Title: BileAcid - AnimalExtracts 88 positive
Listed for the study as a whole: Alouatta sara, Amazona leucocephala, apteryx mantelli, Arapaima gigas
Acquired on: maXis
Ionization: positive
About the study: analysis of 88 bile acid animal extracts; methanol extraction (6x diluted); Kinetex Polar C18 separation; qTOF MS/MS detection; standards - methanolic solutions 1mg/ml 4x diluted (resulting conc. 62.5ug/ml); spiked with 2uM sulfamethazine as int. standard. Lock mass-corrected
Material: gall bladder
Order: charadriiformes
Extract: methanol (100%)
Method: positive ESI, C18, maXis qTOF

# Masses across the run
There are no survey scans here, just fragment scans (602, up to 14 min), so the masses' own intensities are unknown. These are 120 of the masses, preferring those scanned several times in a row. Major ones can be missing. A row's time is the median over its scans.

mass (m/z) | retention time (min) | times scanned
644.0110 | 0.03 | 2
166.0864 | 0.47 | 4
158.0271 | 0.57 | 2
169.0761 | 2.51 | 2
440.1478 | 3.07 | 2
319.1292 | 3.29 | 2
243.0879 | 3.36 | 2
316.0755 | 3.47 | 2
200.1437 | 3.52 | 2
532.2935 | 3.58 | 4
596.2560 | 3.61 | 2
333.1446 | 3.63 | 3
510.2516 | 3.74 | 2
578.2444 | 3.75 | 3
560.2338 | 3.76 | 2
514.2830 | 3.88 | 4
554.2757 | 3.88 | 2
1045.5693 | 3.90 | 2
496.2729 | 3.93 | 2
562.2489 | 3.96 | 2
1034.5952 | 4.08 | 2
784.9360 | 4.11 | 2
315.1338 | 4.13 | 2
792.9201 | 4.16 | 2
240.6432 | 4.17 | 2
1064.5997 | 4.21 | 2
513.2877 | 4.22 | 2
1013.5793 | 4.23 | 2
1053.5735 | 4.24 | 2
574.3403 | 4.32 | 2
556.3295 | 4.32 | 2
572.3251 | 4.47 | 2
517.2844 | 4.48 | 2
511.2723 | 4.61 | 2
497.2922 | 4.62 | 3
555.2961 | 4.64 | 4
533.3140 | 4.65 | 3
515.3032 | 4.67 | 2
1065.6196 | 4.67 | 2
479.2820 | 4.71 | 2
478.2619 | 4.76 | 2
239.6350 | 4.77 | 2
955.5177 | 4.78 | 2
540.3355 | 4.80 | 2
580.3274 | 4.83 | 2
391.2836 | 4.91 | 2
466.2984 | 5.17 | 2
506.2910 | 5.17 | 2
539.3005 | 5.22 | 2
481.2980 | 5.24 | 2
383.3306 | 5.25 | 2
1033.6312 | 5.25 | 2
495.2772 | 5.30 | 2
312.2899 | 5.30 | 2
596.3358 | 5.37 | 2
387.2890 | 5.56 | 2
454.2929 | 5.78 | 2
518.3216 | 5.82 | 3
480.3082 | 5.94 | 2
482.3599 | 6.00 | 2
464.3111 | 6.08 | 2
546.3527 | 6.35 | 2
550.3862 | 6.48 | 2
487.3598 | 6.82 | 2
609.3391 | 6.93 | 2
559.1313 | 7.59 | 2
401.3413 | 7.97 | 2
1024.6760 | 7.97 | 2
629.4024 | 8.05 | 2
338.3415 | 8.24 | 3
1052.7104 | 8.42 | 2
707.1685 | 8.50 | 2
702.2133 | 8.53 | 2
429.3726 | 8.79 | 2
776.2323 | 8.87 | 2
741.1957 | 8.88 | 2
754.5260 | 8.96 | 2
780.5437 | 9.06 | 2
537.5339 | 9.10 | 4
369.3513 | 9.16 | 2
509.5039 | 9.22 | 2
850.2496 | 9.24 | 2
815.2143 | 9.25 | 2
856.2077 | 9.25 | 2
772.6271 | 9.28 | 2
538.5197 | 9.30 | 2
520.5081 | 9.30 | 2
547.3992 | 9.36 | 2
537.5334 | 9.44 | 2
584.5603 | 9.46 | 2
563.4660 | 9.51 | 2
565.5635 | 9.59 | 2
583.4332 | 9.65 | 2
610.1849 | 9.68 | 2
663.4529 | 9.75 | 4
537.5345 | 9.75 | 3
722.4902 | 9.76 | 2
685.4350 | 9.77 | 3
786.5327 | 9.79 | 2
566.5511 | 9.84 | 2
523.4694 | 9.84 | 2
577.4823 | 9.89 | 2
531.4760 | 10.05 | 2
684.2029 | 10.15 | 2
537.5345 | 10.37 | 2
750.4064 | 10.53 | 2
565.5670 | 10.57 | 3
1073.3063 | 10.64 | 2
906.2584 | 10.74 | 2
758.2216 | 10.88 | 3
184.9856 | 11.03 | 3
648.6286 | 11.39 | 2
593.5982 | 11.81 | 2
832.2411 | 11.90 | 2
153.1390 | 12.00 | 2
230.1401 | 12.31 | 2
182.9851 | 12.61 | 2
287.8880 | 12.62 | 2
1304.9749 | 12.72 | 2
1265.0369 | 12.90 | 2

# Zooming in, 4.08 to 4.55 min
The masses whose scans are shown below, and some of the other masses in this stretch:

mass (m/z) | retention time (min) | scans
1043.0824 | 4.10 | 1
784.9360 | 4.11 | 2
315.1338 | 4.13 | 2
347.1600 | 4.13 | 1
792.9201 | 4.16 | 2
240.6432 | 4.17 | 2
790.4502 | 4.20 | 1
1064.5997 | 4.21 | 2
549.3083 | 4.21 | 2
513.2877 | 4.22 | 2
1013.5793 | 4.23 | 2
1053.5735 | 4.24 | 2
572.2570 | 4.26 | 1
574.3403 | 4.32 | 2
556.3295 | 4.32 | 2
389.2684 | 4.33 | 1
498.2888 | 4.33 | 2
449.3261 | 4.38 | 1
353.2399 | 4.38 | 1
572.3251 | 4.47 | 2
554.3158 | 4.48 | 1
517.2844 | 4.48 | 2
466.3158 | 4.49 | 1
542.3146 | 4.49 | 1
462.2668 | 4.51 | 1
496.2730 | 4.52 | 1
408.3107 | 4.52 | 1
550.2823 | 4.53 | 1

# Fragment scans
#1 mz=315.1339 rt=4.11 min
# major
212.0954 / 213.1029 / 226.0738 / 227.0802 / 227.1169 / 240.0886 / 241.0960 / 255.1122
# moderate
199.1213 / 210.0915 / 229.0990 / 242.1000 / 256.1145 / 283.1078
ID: C17H19N2O4+; most likely C17H18N2O4 as [M+H]+. No structure assigned.
Peak formulas, by exact mass: 210.0915 = C14H12NO+ loss of C3H7NO3; 213.1029 = C13H13N2O+ loss of C4H6O3; 226.0738 = C13H10N2O2+•; 227.1169 = C14H15N2O+ loss of C3H4O3; 240.0886 = C14H12N2O2+•; 255.1122 = C15H15N2O2+ loss of C2H4O2; 283.1078 = C16H15N2O3+ loss of CH4O

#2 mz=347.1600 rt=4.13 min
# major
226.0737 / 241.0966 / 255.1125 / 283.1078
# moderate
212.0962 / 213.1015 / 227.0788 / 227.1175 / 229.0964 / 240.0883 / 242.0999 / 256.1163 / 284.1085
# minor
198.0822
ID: C18H23N2O5+; most likely C18H22N2O5 as [M+H]+. No structure assigned.
Peak formulas, by exact mass: 213.1015 = C13H13N2O+ loss of C5H10O4; 226.0737 = C13H10N2O2+•; 227.1175 = C14H15N2O+ loss of C4H8O4; 229.0964 = C13H13N2O2+ loss of C5H10O3; 240.0883 = C14H12N2O2+•; 241.0966 = C14H13N2O2+ loss of C4H10O3; 255.1125 = C15H15N2O2+ loss of C3H8O3; 283.1078 = C16H15N2O3+

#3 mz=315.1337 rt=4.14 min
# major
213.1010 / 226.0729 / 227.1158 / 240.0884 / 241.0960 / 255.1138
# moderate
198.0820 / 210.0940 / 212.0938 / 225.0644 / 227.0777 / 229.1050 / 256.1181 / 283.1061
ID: C17H19N2O4+; most likely C17H18N2O4 as [M+H]+. No structure assigned.

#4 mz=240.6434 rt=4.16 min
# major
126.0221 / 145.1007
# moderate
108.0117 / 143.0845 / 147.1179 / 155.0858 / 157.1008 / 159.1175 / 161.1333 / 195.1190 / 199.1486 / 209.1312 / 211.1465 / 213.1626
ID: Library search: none. No confident formula.

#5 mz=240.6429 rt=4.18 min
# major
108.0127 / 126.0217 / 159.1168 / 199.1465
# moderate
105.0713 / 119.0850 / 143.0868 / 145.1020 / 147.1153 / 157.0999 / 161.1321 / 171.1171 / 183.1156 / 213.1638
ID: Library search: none. No confident formula.

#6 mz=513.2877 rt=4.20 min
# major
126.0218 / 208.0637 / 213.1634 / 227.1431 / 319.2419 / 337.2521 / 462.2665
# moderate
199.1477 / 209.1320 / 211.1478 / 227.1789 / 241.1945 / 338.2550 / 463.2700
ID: The ion is C27H45O7S+. This scan alone may not settle the call.

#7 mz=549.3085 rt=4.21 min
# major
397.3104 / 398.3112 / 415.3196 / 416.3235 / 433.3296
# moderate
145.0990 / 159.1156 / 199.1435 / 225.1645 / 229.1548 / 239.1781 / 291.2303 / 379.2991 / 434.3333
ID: The ion is C27H49O9S+. This scan alone may not settle the call. Much of the strong signal is not assigned to this ion.

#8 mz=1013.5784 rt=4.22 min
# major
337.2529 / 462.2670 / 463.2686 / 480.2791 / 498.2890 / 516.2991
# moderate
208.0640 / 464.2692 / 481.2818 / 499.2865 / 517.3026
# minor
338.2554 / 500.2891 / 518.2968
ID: Ion formula probably C52H89N2O13S2+. This ion alone may not settle the call.
Peak formulas, by exact mass: 208.0640 = C7H14NO4S+; 462.2670 = C26H40NO4S+; 516.2991 = C26H46NO7S+

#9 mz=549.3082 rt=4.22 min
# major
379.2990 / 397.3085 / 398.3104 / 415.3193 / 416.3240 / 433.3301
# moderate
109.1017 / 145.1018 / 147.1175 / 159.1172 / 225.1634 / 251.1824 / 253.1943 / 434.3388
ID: The ion is C27H49O9S+. This scan alone may not settle the call. Much of the strong signal is not assigned to this ion.

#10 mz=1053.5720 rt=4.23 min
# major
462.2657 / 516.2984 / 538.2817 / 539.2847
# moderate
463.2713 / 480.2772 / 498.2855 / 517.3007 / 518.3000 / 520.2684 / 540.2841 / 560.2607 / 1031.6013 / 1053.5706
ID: The ion is C52H90N2NaO14S2+. Much of the strong signal is not assigned to this ion.

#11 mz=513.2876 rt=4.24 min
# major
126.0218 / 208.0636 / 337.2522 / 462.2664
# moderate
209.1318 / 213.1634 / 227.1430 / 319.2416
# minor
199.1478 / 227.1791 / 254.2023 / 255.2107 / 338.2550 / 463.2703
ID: The ion is C27H45O7S+. This scan alone may not settle the call. Much of the strong signal is not assigned to this ion.

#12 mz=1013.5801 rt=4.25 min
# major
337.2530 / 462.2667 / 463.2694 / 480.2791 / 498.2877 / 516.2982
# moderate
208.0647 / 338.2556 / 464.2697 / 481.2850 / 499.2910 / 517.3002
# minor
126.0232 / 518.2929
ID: Ion formula probably C52H89N2O13S2+. This ion alone may not settle the call.
Peak formulas, by exact mass: 208.0647 = C7H14NO4S+; 337.2530 = C24H33O+; 462.2667 = C26H40NO4S+; 498.2877 = C26H44NO6S+; 516.2982 = C26H46NO7S+

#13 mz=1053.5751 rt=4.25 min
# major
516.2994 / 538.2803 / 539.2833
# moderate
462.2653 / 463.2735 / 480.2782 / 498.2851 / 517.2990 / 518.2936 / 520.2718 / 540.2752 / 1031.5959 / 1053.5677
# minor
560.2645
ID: The ion is C52H90N2NaO14S2+. Much of the strong signal is not assigned to this ion.

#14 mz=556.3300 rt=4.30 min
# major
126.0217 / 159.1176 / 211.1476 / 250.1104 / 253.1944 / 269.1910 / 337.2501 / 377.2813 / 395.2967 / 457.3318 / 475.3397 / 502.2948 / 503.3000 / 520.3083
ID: The ion is C29H50NO7S+. Likely class: Steroids and steroid derivatives.
Peak formulas, by exact mass: 126.0217 = C2H8NO3S+; 159.1176 = C12H15+; 211.1476 = C16H19+; 250.1104 = C10H20NO4S+; 253.1944 = C19H25+; 395.2967 = C24H43O2S+ loss of C5H7NO5; 457.3318 = C29H45O4+; 502.2948 = C26H46O7S+•; 520.3083 = C29H46NO5S+ loss of 2 H2O

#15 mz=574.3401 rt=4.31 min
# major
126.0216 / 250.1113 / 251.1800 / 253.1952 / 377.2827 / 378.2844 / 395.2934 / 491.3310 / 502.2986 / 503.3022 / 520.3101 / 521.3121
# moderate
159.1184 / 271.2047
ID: C29H52NO8S+; most likely C29H51NO8S as [M+H]+. No structure assigned. Likely class: Steroids and steroid derivatives.
Peak formulas, by exact mass: 126.0216 = C2H8NO3S+; 250.1113 = C10H20NO4S+; 251.1800 = C19H23+; 253.1952 = C19H25+; 271.2047 = C19H27O+; 377.2827 = C27H37O+; 395.2934 = C27H39O2+; 502.2986 = C29H44NO4S+; 520.3101 = C29H46NO5S+ loss of 3 H2O

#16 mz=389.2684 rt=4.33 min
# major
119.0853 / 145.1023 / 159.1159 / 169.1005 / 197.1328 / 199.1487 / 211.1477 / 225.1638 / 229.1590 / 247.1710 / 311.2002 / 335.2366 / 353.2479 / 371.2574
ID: C24H37O4+; most likely C24H40O6 as [M+H-2H2O]+. No structure assigned. Likely class: Steroids and steroid derivatives.
Peak formulas, by exact mass: 119.0853 = C9H11+; 159.1159 = C12H15+; 169.1005 = C13H13+; 197.1328 = C15H17+ loss of C9H20O4; 199.1487 = C15H19+ loss of C9H18O4; 211.1477 = C16H19+ loss of C8H18O4; 225.1638 = C17H21+ loss of C7H16O4; 229.1590 = C16H21O+ loss of C8H16O3; 311.2002 = C21H27O2+; 335.2366 = C24H31O+ loss of 3 H2O; 353.2479 = C24H33O2+ loss of 2 H2O; 371.2574 = C24H35O3+ loss of H2O
Chance of each structure: 11% 3beta,7alpha,12alpha-Trihydroxychol-5-en-24-oic Acid, CC(CCC(=O)O)C1CCC2C3C(O)C=C4CC(O)CCC4(C)C3CC(O)C12C as [M+H-H2O]+; 5% CC(CCC(=O)O)C1CCC2C3C(O)C(O)C4CC(O)CCC4(C)C3CC(O)C12C as [M+H-2H2O]+; 4% CC(CCC(=O)O)C1CCC2C3C(=O)C(O)C4CC(O)CCC4(C)C3CCC12C as [M+H-H2O]+; 80% something else

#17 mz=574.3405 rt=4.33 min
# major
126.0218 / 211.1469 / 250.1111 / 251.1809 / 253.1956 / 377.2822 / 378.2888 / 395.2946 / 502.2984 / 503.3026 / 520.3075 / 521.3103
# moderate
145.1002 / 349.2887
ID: C29H52NO8S+; most likely C29H51NO8S as [M+H]+. No structure assigned. Likely class: Steroids and steroid derivatives.
Peak formulas, by exact mass: 126.0218 = C2H8NO3S+; 145.1002 = C11H13+; 250.1111 = C10H20NO4S+; 253.1956 = C19H25+; 349.2887 = C26H37+; 395.2946 = C27H39O2+; 502.2984 = C29H44NO4S+; 520.3075 = C29H46NO5S+ loss of 3 H2O

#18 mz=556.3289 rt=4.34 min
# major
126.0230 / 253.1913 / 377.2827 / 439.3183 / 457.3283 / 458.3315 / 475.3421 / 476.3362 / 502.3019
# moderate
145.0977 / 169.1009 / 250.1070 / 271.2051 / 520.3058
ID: The ion is C29H50NO7S+. This scan alone may not settle the call.

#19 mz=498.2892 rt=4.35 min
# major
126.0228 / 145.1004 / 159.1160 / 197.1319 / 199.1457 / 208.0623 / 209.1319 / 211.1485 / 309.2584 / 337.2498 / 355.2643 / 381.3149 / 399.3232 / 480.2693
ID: Ion formula probably C26H44NO6S+.

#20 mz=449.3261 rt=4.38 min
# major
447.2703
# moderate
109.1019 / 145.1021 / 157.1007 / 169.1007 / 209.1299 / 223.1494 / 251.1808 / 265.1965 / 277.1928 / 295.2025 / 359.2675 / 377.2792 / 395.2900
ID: Ion formula probably C27H45O5+. Much of the strong signal is not assigned to this ion.

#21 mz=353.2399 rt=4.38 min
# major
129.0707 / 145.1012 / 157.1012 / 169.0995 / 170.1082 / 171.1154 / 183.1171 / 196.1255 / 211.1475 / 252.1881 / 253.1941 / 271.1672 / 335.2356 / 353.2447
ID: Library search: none. No confident formula. Fragments with one fitting formula: 145.1012 C11H13+.

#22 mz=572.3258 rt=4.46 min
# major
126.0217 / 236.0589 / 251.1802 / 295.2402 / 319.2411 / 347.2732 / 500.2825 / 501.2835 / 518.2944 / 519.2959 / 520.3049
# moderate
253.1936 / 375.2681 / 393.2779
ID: The ion is C29H50NO8S+. Likely class: Steroids and steroid derivatives.
Peak formulas, by exact mass: 126.0217 = C2H8NO3S+; 236.0589 = C8H14NO5S+; 251.1802 = C19H23+; 347.2732 = C26H35+; 375.2681 = C27H35O+; 393.2779 = C27H37O2+; 500.2825 = C29H42NO4S+; 518.2944 = C29H44NO5S+ loss of 3 H2O

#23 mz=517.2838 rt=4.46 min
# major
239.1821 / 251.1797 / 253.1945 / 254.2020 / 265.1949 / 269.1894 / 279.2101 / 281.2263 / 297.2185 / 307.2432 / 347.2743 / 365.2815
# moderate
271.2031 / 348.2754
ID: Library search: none. No confident formula.

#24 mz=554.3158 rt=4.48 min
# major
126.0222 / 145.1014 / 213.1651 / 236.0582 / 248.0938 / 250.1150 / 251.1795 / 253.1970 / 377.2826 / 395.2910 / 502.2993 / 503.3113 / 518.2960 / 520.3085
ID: Ion formula probably C29H48NO7S+. This scan alone may not settle the call.

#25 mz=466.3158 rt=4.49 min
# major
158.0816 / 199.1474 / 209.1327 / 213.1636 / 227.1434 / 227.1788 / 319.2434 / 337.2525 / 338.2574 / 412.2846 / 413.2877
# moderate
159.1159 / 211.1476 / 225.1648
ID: glycocholic acid, C26H43NO6, [M+H]+, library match (level 2). SMILES CC(CCC(=O)NCC(=O)O)C1CCC2C3C(O)CC4CC(O)CCC4(C)C3CC(O)C12C. (Lipids and lipid-like molecules / Steroids and steroid derivatives).
Peak formulas, by exact mass: 158.0816 = C7H12NO3+ (*C(C)CCC(=O)NCC(=O)O); 159.1159 = C12H15+; 199.1474 = C15H19+; 209.1327 = C16H17+; 211.1476 = C16H19+; 213.1636 = C16H21+; 227.1434 = C16H19O+; 227.1788 = C17H23+; 337.2525 = C24H33O+; 412.2846 = C26H38NO3+ loss of 3 H2O

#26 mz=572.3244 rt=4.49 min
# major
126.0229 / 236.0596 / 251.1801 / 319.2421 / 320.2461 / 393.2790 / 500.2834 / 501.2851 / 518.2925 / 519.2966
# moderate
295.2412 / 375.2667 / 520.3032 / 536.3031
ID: The ion is C29H50NO8S+. Likely class: Steroids and steroid derivatives.
Peak formulas, by exact mass: 236.0596 = C8H14NO5S+; 251.1801 = C19H23+; 295.2412 = C22H31+; 393.2790 = C27H37O2+; 500.2834 = C29H42NO4S+; 518.2925 = C29H44NO5S+ loss of 3 H2O; 536.3031 = C29H46NO6S+ loss of 2 H2O

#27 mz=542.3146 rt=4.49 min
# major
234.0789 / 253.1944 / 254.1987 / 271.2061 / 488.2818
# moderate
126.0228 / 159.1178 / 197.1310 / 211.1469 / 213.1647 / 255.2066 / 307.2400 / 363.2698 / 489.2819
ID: The ion is C28H48NO7S+. Likely class: Steroids and steroid derivatives.
Peak formulas, by exact mass: 126.0228 = C2H8NO3S+; 213.1647 = C16H21+; 234.0789 = C9H16NO4S+; 253.1944 = C19H25+; 271.2061 = C19H27O+; 488.2818 = C28H42NO4S+ loss of 3 H2O

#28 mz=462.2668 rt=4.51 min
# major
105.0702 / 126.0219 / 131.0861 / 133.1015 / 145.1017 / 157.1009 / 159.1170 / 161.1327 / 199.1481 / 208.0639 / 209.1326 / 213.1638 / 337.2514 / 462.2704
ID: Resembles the [M+H]+ spectrum of FA 22:6 amide of taurine (m/z 436.2516); the precursor differs by +C2H2. Formula C26H39NO4S, [M+H]+. Probably C2H2 more (two carbons and a double bond); the site is not known. The formula is firmer than the structure.
Peak formulas, by exact mass: 105.0702 = C8H9+; 126.0219 = C2H8NO3S+; 131.0861 = C10H11+; 133.1015 = C10H13+; 145.1017 = C11H13+; 157.1009 = C12H13+; 159.1170 = C12H15+; 161.1327 = C12H17+; 199.1481 = C15H19+; 209.1326 = C16H17+; 213.1638 = C16H21+; 337.2514 = C24H33O+ loss of C2H7NO3S; 462.2704 = precursor

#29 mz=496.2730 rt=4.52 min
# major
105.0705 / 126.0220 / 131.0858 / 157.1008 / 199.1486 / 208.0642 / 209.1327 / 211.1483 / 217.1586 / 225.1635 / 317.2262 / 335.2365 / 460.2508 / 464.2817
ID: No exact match. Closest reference: Taurocholic acid, CC(CCC(=O)NCCS(=O)(=O)O)C1CCC2C3C(O)CC4CC(O)CCC4(C)C3CC(O)C12C ([M+H-H2O]+ 498.2884), shifted by -2.0157 (-H2). That gives C26H42NO6S+. The scaffold is a hypothesis.
Peak formulas, by exact mass: 126.0220 = C2H8NO3S+; 131.0858 = C10H11+; 157.1008 = C12H13+; 199.1486 = C15H19+; 208.0642 = C7H14NO4S+; 209.1327 = C16H17+; 211.1483 = C16H19+; 225.1635 = C17H21+; 317.2262 = C24H29+; 335.2365 = C24H31O+; 460.2508 = C26H38NO4S+ loss of 2 H2O

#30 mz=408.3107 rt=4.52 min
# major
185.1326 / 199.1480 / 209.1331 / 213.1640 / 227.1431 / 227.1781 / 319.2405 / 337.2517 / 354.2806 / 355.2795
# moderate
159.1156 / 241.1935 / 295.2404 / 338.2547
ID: The ion is C24H42NO4+.

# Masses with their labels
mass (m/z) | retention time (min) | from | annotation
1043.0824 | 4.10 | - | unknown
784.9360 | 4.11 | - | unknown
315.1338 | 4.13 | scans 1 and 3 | probably C17H18N2O4 [M+H]+
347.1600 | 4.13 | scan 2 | probably C18H22N2O5 [M+H]+
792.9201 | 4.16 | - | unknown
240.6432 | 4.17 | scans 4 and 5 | unknown
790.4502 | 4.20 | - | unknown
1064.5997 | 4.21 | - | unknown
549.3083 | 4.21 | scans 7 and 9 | probably C27H49O9S+ (the spectrum may be mixed)
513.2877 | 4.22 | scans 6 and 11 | probably C27H45O7S+
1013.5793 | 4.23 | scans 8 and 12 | tentatively C52H89N2O13S2+
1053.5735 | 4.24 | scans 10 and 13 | probably C52H90N2NaO14S2+ (the spectrum may be mixed)
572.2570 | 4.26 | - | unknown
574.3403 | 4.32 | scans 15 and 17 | probably C29H51NO8S [M+H]+
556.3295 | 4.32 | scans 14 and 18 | C29H50NO7S+
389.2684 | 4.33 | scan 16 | probably C24H40O6 [M+H-2H2O]+
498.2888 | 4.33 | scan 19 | tentatively C26H44NO6S+
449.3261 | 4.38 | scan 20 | tentatively C27H45O5+ (the spectrum may be mixed)
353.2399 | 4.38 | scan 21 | unknown
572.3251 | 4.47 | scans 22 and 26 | C29H50NO8S+
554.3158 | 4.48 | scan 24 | tentatively C29H48NO7S+
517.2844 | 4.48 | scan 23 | unknown
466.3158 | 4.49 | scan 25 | putatively glycocholic acid, C26H43NO6 [M+H]+
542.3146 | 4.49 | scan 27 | C28H48NO7S+
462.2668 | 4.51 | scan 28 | probably C26H39NO4S [M+H]+
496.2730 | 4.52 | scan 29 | C26H42NO6S+
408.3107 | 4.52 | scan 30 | probably C24H42NO4+
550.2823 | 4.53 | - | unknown